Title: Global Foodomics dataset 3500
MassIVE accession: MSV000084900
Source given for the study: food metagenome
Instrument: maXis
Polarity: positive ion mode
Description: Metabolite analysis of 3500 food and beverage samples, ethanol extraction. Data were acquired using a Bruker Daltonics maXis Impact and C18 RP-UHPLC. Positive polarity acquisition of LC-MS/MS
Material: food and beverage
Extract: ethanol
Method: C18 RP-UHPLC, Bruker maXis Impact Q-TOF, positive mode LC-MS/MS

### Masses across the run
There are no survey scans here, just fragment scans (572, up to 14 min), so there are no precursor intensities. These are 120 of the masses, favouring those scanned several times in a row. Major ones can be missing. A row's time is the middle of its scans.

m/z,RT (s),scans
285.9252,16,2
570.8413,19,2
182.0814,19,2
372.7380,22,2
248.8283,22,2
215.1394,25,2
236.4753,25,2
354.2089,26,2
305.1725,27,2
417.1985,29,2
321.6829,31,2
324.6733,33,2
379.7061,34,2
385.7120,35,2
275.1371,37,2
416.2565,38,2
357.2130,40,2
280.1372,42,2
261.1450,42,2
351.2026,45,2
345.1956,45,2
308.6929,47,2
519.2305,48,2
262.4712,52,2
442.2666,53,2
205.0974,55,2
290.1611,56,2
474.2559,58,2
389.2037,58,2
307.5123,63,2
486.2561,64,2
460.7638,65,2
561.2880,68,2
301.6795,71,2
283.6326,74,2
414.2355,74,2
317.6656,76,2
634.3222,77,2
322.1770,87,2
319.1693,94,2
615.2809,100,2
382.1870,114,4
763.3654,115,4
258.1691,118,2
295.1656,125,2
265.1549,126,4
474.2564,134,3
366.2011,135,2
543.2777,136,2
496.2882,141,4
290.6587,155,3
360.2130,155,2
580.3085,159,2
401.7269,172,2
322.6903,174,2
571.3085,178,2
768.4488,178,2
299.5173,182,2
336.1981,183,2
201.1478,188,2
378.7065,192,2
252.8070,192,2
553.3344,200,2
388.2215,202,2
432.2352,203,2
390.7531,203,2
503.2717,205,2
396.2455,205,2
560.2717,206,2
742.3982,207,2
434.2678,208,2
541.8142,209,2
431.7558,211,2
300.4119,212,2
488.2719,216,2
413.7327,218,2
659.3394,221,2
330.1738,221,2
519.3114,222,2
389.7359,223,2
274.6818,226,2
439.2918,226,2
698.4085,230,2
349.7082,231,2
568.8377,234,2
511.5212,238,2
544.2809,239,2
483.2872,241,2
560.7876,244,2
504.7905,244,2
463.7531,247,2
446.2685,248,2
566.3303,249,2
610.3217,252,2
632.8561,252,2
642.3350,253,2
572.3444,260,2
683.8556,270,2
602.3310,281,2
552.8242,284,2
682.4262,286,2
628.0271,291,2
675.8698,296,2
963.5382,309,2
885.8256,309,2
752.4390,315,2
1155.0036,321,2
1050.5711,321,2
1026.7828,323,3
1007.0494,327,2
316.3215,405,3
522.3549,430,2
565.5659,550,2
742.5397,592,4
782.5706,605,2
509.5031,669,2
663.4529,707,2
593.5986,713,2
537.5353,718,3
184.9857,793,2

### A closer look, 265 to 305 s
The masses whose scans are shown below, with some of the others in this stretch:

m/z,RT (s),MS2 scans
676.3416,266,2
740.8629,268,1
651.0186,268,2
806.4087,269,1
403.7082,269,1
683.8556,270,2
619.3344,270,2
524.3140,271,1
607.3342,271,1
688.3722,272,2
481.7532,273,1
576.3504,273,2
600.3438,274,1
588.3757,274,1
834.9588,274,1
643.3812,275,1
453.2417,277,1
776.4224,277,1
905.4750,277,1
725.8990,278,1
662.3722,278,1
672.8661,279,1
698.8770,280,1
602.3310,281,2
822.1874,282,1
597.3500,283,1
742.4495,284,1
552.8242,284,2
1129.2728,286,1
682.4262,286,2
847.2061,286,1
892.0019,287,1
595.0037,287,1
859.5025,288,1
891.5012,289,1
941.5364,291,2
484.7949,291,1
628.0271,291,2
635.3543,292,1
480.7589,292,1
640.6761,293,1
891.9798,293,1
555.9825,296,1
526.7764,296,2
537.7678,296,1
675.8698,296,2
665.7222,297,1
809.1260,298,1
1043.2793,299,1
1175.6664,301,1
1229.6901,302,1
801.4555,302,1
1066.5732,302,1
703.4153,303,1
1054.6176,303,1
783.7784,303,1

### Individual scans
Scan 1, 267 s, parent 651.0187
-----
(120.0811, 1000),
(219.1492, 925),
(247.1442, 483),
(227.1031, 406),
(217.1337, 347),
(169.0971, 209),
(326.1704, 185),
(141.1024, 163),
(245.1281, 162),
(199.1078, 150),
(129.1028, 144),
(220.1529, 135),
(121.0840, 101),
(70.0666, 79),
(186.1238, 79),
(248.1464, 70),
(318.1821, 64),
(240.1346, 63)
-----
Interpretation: Fragments with one fitting formula: 169.0971 C8H13N2O2+, 141.1024 C7H13N2O+. Formula: undetermined. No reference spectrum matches.

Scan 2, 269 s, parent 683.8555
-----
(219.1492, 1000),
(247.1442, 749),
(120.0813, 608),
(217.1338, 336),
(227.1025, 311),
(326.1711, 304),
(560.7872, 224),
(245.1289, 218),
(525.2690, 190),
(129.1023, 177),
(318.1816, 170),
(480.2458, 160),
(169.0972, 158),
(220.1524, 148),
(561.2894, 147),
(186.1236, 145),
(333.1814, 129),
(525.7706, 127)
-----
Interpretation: Fragments with one fitting formula: 169.0972 C8H13N2O2+. Formula: undetermined. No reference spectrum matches.

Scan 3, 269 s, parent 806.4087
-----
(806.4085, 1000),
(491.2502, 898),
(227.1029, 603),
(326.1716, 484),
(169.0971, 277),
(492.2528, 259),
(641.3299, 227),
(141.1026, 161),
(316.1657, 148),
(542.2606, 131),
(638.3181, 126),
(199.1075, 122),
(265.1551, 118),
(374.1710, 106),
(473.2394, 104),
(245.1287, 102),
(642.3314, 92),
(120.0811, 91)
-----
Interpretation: [M+H]+ of C41H55N7O10; probably CC(N)C(=O)N1CCCC1C(=O)NC(Cc1ccccc1)C(=O)N1CCCC1C(=O)NC(CCC(=O)O)C(=O)NC(C(=O)NC(Cc1ccccc1)C(=O)O)C(C)C or a near isomer. Estimated probability 0.74. Class: Carboxylic acids and derivatives.
Fragment ions: 141.1026: C7H13N2O+; 169.0971: C8H13N2O2+; 199.1075: C9H15N2O3+; 245.1287: C14H17N2O2+; 265.1551: C14H21N2O3+; 316.1657: C17H22N3O3+; 491.2502: C24H35N4O7+; 542.2606: C27H36N5O7+; 638.3181: C33H44N5O8+; 806.4085: C41H56N7O10+ precursor

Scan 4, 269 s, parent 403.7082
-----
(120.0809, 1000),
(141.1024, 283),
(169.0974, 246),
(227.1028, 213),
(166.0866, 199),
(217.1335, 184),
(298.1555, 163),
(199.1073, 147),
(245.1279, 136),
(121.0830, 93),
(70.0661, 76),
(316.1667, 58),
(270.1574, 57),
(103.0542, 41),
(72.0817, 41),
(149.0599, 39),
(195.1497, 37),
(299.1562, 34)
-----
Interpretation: Fragments with one fitting formula: 169.0974 C8H13N2O2+, 166.0866 C9H12NO2+, 141.1024 C7H13N2O+. Formula: undetermined. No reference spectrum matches.

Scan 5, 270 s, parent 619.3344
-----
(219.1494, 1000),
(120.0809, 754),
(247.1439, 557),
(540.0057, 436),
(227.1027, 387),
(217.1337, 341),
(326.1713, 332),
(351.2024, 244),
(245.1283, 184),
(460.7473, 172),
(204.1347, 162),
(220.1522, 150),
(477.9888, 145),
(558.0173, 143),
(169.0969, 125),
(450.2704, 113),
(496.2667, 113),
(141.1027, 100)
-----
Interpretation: Fragments with one fitting formula: 141.1027 C7H13N2O+. Formula: undetermined. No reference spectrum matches.

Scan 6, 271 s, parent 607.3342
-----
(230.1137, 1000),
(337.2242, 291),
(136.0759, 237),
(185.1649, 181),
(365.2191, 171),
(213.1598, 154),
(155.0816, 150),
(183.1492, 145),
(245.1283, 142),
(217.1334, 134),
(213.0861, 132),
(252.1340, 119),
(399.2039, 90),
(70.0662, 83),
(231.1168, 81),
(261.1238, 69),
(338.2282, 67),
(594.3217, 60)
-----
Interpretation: Fragments with one fitting formula: 155.0816 C7H11N2O2+. Formula: undetermined. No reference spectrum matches.

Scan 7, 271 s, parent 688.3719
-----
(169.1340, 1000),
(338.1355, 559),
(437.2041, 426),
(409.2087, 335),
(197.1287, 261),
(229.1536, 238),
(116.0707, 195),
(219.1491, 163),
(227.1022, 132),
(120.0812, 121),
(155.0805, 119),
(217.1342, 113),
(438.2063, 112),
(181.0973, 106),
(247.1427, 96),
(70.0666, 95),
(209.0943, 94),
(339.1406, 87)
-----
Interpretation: Fragments with one fitting formula: 169.1340 C9H17N2O+, 116.0707 C5H10NO2+. Formula: undetermined. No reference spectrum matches.

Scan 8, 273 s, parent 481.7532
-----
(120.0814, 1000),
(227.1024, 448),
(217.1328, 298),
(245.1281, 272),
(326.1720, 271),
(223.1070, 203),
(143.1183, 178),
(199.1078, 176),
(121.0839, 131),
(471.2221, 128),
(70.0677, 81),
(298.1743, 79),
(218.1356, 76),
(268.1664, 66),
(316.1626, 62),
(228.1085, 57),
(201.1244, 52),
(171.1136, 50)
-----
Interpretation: Fragments with one fitting formula: 143.1183 C7H15N2O+. Formula: undetermined. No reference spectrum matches.

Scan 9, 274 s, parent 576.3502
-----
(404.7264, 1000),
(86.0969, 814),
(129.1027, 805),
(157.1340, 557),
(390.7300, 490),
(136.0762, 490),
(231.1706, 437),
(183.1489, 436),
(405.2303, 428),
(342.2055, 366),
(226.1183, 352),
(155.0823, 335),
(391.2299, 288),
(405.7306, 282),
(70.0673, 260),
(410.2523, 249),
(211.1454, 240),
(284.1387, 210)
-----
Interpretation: Ion formula probably C28H46N7O6+. Estimated probability 0.69.
Fragment ions: 86.0969: C5H12N+; 155.0823: C7H11N2O2+; 157.1340: C8H17N2O+; 183.1489: C10H19N2O+; 226.1183: C10H16N3O3+; 231.1706: C11H23N2O3+; 284.1387: C16H18N3O2+; 342.2055: C21H28NO3+; 391.2299: C15H31N6O6+

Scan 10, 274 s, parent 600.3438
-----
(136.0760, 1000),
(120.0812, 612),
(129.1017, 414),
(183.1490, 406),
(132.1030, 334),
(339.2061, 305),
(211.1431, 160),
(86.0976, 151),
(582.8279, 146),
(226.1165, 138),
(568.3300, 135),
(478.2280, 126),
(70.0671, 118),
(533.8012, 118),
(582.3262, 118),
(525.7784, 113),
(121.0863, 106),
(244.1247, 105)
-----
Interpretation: Ranked ion formulas (unconfirmed): C36H46N3O5+ 0.12. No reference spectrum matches.

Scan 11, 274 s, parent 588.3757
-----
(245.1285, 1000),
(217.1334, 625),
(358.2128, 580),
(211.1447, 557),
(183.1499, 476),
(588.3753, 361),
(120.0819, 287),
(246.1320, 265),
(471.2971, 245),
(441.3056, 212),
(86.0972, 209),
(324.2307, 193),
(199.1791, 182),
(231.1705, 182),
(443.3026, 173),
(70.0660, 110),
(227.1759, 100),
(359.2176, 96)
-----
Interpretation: Ion C31H50N5O6+, likely [M+H]+ of C31H49N5O6; structure open. Estimated probability 0.98. Class: Polypeptides.
Fragment ions: 70.0660: C4H8N+; 86.0972: C5H12N+; 183.1499: C10H19N2O+; 211.1447: C11H19N2O2+; 217.1334: C13H17N2O+; 227.1759: C12H23N2O2+; 231.1705: C11H23N2O3+; 245.1285: C14H17N2O2+; 358.2128: C20H28N3O3+; 441.3056: C22H41N4O5+; 443.3026: C25H39N4O3+; 471.2971: C26H39N4O4+; 588.3753: C31H50N5O6+ precursor
Candidates for C31H49N5O6 [M+H]+, with the chance of each: 15% CCC(C)C(NC(=O)C(NC(=O)C1CCCN1C(=O)C(N)Cc1ccccc1)C(C)CC)C(=O)NC(C(=O)O)C(C)C; 4% CCC(C)C(NC(=O)C1CCCN1C(=O)C(N)Cc1ccccc1)C(=O)NC(CC(C)C)C(=O)NC(C(=O)O)C(C)C; 81% something else

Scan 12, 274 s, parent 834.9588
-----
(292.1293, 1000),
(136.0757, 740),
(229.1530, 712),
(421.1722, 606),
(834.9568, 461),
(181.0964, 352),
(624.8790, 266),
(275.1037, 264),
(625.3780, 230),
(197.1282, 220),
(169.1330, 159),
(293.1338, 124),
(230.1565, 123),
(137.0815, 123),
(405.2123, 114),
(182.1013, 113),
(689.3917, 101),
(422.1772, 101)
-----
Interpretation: Formula: undetermined. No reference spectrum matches.

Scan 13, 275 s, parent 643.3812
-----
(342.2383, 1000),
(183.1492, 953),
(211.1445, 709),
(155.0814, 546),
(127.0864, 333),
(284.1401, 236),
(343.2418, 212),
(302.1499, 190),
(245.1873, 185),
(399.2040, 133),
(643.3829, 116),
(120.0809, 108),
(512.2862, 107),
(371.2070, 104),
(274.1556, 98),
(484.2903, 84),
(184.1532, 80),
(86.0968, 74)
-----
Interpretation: Ion C33H51N6O7+, likely [M+H]+ of C33H50N6O7; structure open. Estimated probability 0.83. Class: Polypeptides.
Fragment ions: 86.0968: C5H12N+; 127.0864: C6H11N2O+; 155.0814: C7H11N2O2+; 183.1492: C10H19N2O+; 211.1445: C11H19N2O2+; 274.1556: C15H20N3O2+; 284.1401: C16H18N3O2+; 302.1499: C16H20N3O3+; 342.2383: C17H32N3O4+; 484.2903: C26H38N5O4+; 512.2862: C27H38N5O5+; 643.3829: C33H51N6O7+ precursor
Candidates for C33H50N6O7 [M+H]+, with the chance of each: 9% CCC(C)C(NC(=O)C(NC(=O)C1CCCN1C(=O)C(Cc1ccccc1)NC(=O)C1CCCN1C(=O)CN)C(C)CC)C(=O)O; 3% CCC(C)C(NC(=O)C1CCCN1C(=O)C(Cc1ccccc1)NC(=O)C1CCCN1C(=O)CN)C(=O)NC(CC(C)C)C(=O)O; 88% something else

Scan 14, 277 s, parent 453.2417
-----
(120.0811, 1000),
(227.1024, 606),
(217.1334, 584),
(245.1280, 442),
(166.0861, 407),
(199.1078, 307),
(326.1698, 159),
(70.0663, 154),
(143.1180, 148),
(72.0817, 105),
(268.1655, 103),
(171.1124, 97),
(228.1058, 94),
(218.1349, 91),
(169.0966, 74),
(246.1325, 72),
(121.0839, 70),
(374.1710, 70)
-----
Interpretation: Fragments with one fitting formula: 143.1180 C7H15N2O+. Formula: undetermined. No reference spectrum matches.

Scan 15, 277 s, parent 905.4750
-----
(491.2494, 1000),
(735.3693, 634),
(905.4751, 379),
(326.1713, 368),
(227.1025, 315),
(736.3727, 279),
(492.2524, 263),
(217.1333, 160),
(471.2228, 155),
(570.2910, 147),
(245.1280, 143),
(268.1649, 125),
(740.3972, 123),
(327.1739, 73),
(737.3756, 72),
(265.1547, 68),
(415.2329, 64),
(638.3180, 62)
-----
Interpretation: [M+H]+ of C46H64N8O11; probably CC(NC(=O)C(N)C(C)C)C(=O)N1CCCC1C(=O)NC(Cc1ccccc1)C(=O)N1CCCC1C(=O)NC(CCC(=O)O)C(=O)NC(C(=O)NC(Cc1ccccc1)C(=O)O)C(C)C or a near isomer. Estimated probability 0.78. Class: Carboxylic acids and derivatives.
Fragment ions: 217.1333: C13H17N2O+; 227.1025: C10H15N2O4+; 245.1280: C14H17N2O2+; 265.1547: C14H21N2O3+; 268.1649: C13H22N3O3+; 638.3180: C33H44N5O8+; 905.4751: C46H65N8O11+ precursor

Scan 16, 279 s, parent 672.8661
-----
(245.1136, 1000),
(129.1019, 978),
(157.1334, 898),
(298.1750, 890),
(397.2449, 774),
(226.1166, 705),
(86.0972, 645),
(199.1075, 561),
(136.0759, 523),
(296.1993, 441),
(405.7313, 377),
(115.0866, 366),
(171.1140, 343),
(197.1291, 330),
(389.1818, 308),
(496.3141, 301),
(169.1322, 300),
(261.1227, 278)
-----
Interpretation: Fragments with one fitting formula: 157.1334 C8H17N2O+, 115.0866 C5H11N2O+. Formula: undetermined. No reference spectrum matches.

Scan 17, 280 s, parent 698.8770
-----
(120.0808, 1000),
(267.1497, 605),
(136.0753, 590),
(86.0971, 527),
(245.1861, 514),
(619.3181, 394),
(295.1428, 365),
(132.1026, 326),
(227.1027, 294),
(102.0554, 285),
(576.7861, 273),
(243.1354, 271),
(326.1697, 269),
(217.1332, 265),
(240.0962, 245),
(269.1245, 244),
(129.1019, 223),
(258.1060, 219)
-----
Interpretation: Fragments with one fitting formula: 102.0554 C4H8NO2+. Formula: undetermined. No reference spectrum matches.

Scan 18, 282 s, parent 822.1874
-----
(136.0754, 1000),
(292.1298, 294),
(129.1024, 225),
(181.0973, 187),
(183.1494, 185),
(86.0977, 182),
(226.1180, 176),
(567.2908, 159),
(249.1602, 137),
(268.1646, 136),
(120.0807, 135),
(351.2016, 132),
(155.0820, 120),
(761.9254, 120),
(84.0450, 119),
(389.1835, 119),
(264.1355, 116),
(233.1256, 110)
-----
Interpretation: Fragments with one fitting formula: 84.0450 C4H6NO+. Formula: undetermined. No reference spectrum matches.

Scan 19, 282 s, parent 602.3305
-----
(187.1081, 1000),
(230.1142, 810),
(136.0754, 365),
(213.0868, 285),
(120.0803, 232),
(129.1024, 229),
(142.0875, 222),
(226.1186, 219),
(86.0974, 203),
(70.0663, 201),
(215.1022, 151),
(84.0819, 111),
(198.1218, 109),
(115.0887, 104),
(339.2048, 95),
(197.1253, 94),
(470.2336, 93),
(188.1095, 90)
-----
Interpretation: Ion formula probably C29H44N7O7+. Estimated probability 0.55.
Fragment ions: 86.0974: C5H12N+; 187.1081: C8H15N2O3+; 197.1253: C5H17N4O4+; 198.1218: C7H14N6O+•; 213.0868: C9H13N2O4+; 215.1022: C9H15N2O4+; 226.1186: C10H16N3O3+; 470.2336: C19H32N7O7+

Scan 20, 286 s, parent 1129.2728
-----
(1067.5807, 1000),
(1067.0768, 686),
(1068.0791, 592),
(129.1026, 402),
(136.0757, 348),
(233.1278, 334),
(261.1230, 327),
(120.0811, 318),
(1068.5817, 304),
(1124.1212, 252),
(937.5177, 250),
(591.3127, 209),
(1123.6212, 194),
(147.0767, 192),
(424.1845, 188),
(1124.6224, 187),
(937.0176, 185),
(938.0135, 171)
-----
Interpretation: Fragments with one fitting formula: 147.0767 C5H11N2O3+. Formula: undetermined. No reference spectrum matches.

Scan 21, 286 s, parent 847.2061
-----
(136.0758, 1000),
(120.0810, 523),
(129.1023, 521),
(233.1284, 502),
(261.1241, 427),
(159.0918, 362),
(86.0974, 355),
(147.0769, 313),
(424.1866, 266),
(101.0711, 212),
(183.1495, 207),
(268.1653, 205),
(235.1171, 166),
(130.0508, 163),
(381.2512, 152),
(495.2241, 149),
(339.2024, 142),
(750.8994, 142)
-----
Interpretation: Fragments with one fitting formula: 159.0918 C10H11N2+, 147.0769 C5H11N2O3+, 101.0711 C4H9N2O+. Possible markers: 159.0918 (tryptophan immonium). Formula: undetermined. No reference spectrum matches.

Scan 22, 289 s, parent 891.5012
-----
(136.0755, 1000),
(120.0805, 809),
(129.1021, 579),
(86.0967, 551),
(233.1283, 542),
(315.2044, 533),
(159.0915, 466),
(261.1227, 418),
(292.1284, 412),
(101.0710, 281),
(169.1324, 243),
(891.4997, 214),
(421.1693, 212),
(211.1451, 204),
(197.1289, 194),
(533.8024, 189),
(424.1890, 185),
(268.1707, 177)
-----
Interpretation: Fragments with one fitting formula: 159.0915 C10H11N2+, 101.0710 C4H9N2O+, 86.0967 C5H12N+. Possible markers: 159.0915 (tryptophan immonium), 86.0967 (leucine or isoleucine immonium). Formula: undetermined. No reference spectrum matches.

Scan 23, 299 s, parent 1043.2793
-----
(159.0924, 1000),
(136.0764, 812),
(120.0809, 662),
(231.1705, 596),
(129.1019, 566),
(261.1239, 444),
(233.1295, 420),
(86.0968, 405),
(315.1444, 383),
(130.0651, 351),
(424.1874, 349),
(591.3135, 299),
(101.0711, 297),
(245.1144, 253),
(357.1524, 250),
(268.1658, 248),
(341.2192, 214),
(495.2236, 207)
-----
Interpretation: Fragments with one fitting formula: 130.0651 C9H8N+, 101.0711 C4H9N2O+, 86.0968 C5H12N+. Possible markers: 130.0651 (indole methylene), 86.0968 (leucine or isoleucine immonium). Formula: undetermined. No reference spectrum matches.

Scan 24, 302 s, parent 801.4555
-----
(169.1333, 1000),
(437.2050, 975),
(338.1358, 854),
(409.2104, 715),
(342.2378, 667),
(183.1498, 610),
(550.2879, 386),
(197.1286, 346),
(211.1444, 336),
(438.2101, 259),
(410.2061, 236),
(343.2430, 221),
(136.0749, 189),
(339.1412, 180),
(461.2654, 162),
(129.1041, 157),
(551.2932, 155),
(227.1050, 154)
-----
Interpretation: Fragments with one fitting formula: 169.1333 C9H17N2O+. Formula: undetermined. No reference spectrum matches.

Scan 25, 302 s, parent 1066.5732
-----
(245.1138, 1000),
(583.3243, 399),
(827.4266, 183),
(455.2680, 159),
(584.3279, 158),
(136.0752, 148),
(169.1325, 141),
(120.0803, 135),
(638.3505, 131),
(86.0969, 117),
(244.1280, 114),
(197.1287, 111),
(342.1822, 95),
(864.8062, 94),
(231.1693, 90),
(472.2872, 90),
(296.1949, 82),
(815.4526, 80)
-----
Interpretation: Fragments with one fitting formula: 86.0969 C5H12N+. Formula: undetermined. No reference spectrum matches.

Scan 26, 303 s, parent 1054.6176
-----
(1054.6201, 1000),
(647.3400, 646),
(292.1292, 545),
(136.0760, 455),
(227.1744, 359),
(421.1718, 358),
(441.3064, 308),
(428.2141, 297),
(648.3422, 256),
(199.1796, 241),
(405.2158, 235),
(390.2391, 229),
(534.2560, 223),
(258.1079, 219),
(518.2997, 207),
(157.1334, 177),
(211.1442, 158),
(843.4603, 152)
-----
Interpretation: Fragments with one fitting formula: 157.1334 C8H17N2O+. Formula: undetermined. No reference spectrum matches.

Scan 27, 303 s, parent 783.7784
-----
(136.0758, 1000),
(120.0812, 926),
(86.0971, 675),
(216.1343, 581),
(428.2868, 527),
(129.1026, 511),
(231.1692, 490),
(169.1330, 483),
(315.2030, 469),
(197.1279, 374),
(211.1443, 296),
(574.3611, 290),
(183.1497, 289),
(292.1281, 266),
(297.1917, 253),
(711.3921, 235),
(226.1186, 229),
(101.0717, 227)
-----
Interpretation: Formula: undetermined. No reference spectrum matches.

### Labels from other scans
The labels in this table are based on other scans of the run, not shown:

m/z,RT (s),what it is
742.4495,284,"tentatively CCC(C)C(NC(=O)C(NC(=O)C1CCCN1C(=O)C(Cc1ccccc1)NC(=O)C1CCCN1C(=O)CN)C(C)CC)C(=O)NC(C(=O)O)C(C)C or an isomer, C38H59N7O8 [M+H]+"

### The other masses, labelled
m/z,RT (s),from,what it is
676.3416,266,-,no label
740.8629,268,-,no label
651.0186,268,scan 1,no label
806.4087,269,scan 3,"likely CC(N)C(=O)N1CCCC1C(=O)NC(Cc1ccccc1)C(=O)N1CCCC1C(=O)NC(CCC(=O)O)C(=O)NC(C(=O)NC(Cc1ccccc1)C(=O)O)C(C)C or an isomer, C41H55N7O10 [M+H]+"
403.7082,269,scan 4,no label
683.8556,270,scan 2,no label
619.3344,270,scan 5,no label
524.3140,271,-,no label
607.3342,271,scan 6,no label
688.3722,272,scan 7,no label
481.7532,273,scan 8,no label
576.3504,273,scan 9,tentatively C28H46N7O6+
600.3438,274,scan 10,no label
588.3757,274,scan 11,probably C31H49N5O6 [M+H]+
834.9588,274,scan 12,no label
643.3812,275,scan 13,probably C33H50N6O7 [M+H]+
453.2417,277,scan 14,no label
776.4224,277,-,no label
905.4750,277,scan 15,"likely CC(NC(=O)C(N)C(C)C)C(=O)N1CCCC1C(=O)NC(Cc1ccccc1)C(=O)N1CCCC1C(=O)NC(CCC(=O)O)C(=O)NC(C(=O)NC(Cc1ccccc1)C(=O)O)C(C)C or an isomer, C46H64N8O11 [M+H]+"
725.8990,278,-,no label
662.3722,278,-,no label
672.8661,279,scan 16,no label
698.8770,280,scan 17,no label
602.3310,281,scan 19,tentatively C29H44N7O7+
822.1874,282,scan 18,no label
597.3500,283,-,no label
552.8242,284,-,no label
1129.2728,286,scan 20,no label
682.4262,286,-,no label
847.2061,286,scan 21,no label
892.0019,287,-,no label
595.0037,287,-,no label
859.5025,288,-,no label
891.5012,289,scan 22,no label
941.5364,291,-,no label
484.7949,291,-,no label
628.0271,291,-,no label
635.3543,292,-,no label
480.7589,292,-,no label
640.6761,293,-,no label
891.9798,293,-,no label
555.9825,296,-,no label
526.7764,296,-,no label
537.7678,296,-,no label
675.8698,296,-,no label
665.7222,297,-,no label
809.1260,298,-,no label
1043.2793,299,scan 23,no label
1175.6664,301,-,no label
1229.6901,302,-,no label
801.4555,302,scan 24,no label
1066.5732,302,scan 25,no label
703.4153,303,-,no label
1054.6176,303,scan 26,no label
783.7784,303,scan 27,no label